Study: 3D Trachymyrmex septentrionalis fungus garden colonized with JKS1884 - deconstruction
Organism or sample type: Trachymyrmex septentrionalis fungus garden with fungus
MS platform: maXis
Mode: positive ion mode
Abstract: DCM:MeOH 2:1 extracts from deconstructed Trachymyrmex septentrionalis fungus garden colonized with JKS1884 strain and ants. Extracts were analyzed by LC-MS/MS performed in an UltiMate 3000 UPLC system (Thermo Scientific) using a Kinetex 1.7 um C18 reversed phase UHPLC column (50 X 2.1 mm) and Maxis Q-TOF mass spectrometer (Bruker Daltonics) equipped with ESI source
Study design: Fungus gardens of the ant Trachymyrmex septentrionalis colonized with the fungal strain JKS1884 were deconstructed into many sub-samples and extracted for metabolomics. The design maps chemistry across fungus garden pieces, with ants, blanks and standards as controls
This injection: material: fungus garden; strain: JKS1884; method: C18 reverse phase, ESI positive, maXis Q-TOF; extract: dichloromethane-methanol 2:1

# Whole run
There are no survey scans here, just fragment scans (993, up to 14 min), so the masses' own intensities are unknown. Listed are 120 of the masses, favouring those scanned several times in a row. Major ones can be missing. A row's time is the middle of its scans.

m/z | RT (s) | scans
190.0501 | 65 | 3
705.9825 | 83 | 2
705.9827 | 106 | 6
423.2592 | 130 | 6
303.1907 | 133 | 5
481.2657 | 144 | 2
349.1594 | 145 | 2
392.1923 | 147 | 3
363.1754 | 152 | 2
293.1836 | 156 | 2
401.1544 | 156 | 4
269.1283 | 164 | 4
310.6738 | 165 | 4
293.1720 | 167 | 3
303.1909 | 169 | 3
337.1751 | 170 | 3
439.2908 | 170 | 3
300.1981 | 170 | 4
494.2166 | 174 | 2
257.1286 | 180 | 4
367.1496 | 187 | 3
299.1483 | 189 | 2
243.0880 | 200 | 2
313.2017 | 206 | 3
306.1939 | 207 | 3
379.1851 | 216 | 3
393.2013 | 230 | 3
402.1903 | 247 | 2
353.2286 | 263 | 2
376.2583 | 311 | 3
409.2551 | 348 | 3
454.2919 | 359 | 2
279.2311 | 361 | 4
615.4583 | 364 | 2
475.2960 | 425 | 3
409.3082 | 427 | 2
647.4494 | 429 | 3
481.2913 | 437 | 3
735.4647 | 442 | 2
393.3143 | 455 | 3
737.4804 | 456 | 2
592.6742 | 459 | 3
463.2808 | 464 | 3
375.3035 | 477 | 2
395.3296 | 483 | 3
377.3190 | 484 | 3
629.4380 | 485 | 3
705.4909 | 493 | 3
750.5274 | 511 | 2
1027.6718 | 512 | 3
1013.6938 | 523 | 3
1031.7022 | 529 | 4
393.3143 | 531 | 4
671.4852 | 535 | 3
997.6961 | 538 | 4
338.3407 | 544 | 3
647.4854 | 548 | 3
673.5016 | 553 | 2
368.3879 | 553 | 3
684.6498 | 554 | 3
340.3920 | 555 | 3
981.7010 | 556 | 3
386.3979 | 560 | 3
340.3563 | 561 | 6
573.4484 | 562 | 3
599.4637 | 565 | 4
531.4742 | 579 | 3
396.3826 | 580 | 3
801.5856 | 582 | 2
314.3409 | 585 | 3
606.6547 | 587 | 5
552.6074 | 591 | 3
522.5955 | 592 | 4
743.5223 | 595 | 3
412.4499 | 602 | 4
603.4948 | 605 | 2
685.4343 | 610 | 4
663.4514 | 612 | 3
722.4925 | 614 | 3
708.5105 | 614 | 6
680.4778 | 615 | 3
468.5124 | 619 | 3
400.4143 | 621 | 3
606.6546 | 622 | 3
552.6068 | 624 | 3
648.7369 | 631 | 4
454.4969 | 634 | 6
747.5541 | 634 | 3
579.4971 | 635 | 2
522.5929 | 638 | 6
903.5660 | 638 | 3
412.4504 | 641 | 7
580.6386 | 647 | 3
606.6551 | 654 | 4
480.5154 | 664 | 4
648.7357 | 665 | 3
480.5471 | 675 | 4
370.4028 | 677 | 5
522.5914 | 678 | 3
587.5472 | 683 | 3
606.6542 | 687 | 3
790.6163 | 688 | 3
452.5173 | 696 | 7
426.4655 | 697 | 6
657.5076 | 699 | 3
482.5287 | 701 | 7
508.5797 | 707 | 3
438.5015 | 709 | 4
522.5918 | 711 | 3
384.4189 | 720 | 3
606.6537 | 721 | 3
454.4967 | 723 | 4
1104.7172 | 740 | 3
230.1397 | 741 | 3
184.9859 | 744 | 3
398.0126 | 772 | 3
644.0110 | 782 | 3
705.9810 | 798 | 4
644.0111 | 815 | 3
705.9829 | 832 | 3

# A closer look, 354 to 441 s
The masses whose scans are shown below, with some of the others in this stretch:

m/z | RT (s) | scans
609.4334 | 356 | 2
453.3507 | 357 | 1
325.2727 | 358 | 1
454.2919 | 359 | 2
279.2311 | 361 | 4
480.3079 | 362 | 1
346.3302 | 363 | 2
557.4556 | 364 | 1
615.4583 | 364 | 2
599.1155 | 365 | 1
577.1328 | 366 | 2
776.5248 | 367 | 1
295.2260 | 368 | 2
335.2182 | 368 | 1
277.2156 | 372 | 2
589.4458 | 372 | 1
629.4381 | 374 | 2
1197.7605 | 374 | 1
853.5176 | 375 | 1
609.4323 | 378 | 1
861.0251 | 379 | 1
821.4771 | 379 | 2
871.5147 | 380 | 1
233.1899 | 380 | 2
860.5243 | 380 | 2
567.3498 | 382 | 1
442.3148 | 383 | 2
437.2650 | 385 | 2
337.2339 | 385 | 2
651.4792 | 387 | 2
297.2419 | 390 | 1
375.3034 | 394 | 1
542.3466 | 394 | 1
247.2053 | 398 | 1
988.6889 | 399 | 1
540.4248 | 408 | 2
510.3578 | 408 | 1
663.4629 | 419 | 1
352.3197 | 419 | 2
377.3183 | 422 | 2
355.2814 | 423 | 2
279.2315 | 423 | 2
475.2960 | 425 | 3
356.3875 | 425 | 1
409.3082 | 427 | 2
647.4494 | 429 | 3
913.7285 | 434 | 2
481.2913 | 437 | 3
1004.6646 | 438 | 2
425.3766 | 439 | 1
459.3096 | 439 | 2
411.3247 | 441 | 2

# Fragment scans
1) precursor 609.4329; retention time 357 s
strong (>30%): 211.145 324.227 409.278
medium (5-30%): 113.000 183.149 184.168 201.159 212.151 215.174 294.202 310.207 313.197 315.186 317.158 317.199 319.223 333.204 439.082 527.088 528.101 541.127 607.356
Tentative composition C31H57N6O6+.
Peak formulas, by exact mass: 183.149 C10H19N2O+; 201.159 C10H21N2O2+; 211.145 C11H19N2O2+; 315.186 C22H23N2+; 317.158 C11H21N6O5+; 319.223 C15H31N2O5+; 409.278 C16H37N6O6+
Chance of each structure for C31H56N6O6 [M+H]+: CCC(C)C(NC(=O)C1CCCN1)C(=O)NC(CC(C)C)C(=O)NC(C)(C)C(=O)N1CCCC1C(=O)NC(CO)C(C)C, p=0.31; not listed, p=0.69

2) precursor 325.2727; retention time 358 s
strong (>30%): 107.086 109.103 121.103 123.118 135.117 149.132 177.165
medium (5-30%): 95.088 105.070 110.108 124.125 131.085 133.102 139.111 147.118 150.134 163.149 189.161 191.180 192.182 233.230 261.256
Ion C20H37O3+, likely [M+H]+ of C20H36O3; structure open.
Peak formulas, by exact mass: 105.070 C8H9+; 107.086 C8H11+; 123.118 C9H15+; 133.102 C10H13+; 135.117 C10H15+; 139.111 C9H15O+; 149.132 C11H17+; 163.149 C12H19+; 191.180 C14H23+

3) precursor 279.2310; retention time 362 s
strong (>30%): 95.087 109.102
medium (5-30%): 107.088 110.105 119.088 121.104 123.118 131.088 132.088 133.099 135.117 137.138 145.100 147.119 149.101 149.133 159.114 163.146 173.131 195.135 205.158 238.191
Composition C18H31O2+; not identified further. A better scan would help confirm this. Much of the strong signal is not assigned to this ion.

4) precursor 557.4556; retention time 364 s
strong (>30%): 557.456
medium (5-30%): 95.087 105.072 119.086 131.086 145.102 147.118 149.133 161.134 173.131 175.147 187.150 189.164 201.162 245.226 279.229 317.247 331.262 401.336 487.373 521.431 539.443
Tentative composition C36H61O4+. A better scan would help confirm this.

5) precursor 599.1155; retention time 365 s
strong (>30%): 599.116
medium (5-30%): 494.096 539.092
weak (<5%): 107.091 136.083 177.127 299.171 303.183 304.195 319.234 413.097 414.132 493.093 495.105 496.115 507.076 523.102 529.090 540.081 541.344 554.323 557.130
Composition C30H24NaO12+; not identified further. This ion alone may not settle the call.

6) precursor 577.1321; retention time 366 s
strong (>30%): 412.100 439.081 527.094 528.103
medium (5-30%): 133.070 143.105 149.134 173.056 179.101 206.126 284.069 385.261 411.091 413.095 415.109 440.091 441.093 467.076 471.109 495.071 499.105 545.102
Small ions: 173.056 C6H9N2O4+, 149.134 C11H17+.

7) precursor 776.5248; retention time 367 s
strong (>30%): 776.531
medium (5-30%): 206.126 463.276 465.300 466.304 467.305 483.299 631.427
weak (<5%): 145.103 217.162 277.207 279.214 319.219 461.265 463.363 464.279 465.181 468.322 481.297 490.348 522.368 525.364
Ion C38H71N7NaO8+, likely [M+Na]+ of C38H71N7O8; structure open. This ion alone may not settle the call.
Peak formulas, by exact mass: 279.214 C10H27N6O3+; 319.219 C22H27N2+; 483.299 C27H42NNaO5+•; 776.531 C38H71N7NaO8+ (precursor)

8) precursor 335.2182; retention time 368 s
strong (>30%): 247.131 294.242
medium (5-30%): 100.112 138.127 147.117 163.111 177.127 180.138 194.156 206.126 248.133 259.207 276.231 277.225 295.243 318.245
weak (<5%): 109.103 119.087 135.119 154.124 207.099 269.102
Composition C18H32NaO4+; not identified further. May be an in-source fragment.

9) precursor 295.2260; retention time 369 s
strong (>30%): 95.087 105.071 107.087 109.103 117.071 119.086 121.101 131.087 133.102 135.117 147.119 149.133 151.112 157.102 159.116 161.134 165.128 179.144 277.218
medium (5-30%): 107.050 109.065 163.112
Tentative composition C18H31O3+.
Peak formulas, by exact mass: 105.071 C8H9+; 107.050 C7H7O+; 109.065 C7H9O+; 119.086 C9H11+; 121.101 C9H13+; 133.102 C10H13+; 135.117 C10H15+; 149.133 C11H17+; 151.112 C10H15O+; 157.102 C12H13+; 159.116 C12H15+; 163.112 C11H15O+; 165.128 C11H17O+; 179.144 C12H19O+; 277.218 C18H29O2+

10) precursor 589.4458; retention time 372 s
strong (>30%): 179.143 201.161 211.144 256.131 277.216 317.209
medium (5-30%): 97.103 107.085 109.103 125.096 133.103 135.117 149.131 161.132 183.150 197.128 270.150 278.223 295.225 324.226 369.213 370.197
Composition C36H61O6+; not identified further.

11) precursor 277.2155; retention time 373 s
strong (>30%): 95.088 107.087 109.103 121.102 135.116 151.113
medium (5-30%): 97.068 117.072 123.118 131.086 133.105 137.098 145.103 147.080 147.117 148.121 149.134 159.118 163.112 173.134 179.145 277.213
Composition C18H29O2+; not identified further. A better scan would help confirm this. Much of the strong signal is not assigned to this ion.

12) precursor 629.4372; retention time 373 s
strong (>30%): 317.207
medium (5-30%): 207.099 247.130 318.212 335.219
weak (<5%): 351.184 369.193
Tentative composition C36H62NaO7+. This ion alone may not settle the call.

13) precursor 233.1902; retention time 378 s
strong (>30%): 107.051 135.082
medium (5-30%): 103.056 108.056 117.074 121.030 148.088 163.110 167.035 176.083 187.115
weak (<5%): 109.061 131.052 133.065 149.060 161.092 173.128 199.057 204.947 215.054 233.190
Tentative composition C16H25O+. A better scan would help confirm this. Much of the strong signal is not assigned to this ion.

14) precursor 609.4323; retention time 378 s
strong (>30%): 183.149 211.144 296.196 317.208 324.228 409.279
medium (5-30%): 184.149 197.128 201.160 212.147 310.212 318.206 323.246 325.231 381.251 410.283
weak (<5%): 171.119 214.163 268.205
Ion C31H57N6O6+, likely [M+H]+ of C31H56N6O6; structure open. A better scan would help confirm this.
Peak formulas, by exact mass: 183.149 C10H19N2O+; 197.128 C10H17N2O2+; 201.160 C10H21N2O2+; 211.144 C11H19N2O2+; 318.206 C19H28NO3+; 323.246 C17H31N4O2+; 324.228 C17H30N3O3+; 381.251 C19H33N4O4+; 409.279 C16H37N6O6+

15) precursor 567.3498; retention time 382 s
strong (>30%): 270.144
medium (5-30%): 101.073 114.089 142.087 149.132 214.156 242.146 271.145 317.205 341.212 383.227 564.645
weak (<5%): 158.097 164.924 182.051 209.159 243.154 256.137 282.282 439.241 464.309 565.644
Tentative composition C27H47N6O7+. This spectrum alone may not be enough to confirm it.
Peak formulas, by exact mass: 142.087 C7H12NO2+; 149.132 C11H17+; 158.097 C11H12N+; 214.156 C10H20N3O2+; 242.146 C6H20N5O5+; 341.212 C22H29O3+; 383.227 C13H31N6O7+; 464.309 C20H42N5O7+

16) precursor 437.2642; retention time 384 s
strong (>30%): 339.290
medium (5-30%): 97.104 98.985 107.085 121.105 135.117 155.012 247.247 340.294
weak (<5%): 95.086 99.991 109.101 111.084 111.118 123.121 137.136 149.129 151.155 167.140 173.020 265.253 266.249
A weak lead: LPA 18:1, C21H41O7P, [M+H]+. A better scan would help confirm this.
Peak formulas, by exact mass: 95.086 C7H11+; 98.985 H4O4P+; 107.085 C8H11+; 135.117 C10H15+; 155.012 C3H8O5P+; 265.253 C18H33O+; 339.290 C21H39O3+

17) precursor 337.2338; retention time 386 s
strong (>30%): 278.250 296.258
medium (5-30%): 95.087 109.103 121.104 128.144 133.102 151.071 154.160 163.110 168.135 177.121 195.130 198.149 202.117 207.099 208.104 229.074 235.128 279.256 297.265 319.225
Tentative composition C18H34NaO4+. A better scan would help confirm this. Much of the strong signal is not assigned to this ion.

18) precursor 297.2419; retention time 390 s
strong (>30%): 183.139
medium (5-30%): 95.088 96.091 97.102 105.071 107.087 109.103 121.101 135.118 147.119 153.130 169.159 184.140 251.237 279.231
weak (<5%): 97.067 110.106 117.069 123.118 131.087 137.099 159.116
Ion C18H33O3+, likely [M+H]+ of C18H32O3; structure open.
Peak formulas, by exact mass: 97.102 C7H13+; 105.071 C8H9+; 107.087 C8H11+; 121.101 C9H13+; 123.118 C9H15+; 135.118 C10H15+; 169.159 C11H21O+; 183.139 C11H19O2+; 251.237 C17H31O+; 279.231 C18H31O2+

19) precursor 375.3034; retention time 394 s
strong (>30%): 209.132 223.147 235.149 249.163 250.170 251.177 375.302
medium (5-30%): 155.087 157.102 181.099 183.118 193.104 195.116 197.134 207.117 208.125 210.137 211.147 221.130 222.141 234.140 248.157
Small ions: 157.102 C12H13+, 155.087 C12H11+.

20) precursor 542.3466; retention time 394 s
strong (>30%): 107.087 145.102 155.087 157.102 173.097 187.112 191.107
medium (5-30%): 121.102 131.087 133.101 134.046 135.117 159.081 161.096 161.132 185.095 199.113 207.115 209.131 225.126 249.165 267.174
Tentative composition C32H48NO6+. A better scan would help confirm this.
Peak formulas, by exact mass: 121.102 C9H13+; 133.101 C10H13+; 134.046 C4H8NO4+; 135.117 C10H15+; 145.102 C11H13+; 157.102 C12H13+; 159.081 C11H11O+; 161.096 C11H13O+; 161.132 C12H17+; 173.097 C12H13O+; 187.112 C13H15O+; 191.107 C12H15O2+; 199.113 C14H15O+; 249.165 C19H21+; 267.174 C19H23O+

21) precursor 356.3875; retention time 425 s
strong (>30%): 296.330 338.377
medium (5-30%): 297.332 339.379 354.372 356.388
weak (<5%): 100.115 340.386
Tentative composition C23H50NO+. This spectrum alone may not be enough to confirm it.
Peak formulas, by exact mass: 338.377 C23H48N+; 356.388 C23H50NO+ (precursor)

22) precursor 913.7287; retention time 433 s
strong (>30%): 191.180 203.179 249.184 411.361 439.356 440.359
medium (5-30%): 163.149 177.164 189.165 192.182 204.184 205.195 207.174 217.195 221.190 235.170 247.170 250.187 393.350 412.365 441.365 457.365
Composition C60H97O6+; not identified further.
Peak formulas, by exact mass: 163.149 C12H19+; 177.164 C13H21+; 189.165 C14H21+; 191.180 C14H23+; 203.179 C15H23+; 205.195 C15H25+; 207.174 C14H23O+; 217.195 C16H25+; 221.190 C15H25O+; 235.170 C15H23O2+; 247.170 C16H23O2+; 249.184 C16H25O2+; 393.350 C29H45+; 411.361 C29H47O+; 439.356 C30H47O2+

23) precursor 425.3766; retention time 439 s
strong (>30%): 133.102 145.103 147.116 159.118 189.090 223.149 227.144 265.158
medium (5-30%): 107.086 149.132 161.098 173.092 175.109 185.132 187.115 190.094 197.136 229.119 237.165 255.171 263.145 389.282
Tentative composition C30H49O+. Much of the strong signal is not assigned to this ion.

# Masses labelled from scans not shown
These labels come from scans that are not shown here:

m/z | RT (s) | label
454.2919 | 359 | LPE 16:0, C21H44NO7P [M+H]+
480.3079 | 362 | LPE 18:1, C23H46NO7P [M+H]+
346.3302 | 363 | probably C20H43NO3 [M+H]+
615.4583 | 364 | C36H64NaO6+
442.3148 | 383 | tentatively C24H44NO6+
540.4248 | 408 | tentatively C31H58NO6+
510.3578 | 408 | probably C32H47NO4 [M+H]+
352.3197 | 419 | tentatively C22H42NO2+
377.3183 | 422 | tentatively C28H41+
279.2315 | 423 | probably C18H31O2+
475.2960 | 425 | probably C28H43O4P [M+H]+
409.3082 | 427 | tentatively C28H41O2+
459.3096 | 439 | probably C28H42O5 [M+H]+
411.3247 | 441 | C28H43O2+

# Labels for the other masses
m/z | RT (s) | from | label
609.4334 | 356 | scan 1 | tentatively C31H57N6O6+
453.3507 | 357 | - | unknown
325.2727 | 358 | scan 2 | probably C20H36O3 [M+H]+
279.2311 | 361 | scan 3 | probably C18H31O2+ (the spectrum may be mixed)
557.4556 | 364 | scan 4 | tentatively C36H61O4+
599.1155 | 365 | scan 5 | probably C30H24NaO12+
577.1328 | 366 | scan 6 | unknown
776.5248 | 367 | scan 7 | probably C38H71N7O8 [M+Na]+
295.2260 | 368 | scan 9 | tentatively C18H31O3+
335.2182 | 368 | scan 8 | probably C18H32NaO4+
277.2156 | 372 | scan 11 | probably C18H29O2+ (the spectrum may be mixed)
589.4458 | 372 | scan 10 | probably C36H61O6+
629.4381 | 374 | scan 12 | tentatively C36H62NaO7+
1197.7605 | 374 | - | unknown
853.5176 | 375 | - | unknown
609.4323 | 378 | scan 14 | probably C31H56N6O6 [M+H]+
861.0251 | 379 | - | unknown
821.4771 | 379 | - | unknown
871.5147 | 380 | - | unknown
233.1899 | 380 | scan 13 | tentatively C16H25O+ (the spectrum may be mixed)
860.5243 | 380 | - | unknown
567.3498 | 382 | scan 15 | tentatively C27H47N6O7+
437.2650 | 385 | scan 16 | tentatively LPA 18:1, C21H41O7P [M+H]+
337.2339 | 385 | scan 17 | tentatively C18H34NaO4+ (the spectrum may be mixed)
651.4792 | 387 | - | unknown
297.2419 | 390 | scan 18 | probably C18H32O3 [M+H]+
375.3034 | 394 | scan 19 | unknown
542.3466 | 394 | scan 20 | tentatively C32H48NO6+
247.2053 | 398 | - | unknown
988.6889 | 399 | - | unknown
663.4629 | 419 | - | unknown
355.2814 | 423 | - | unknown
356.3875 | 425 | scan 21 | tentatively C23H50NO+
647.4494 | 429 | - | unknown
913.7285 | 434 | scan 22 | C60H97O6+
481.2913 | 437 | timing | probably [M+Na]+ of the molecule that gives 459.3096 (C28H42O5)
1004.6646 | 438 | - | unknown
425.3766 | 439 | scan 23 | tentatively C30H49O+ (the spectrum may be mixed)

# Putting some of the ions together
- At 439 s, 2 masses probably come from one molecule, C28H42O5: 459.3096 [M+H]+ and 481.2913 [M+Na]+.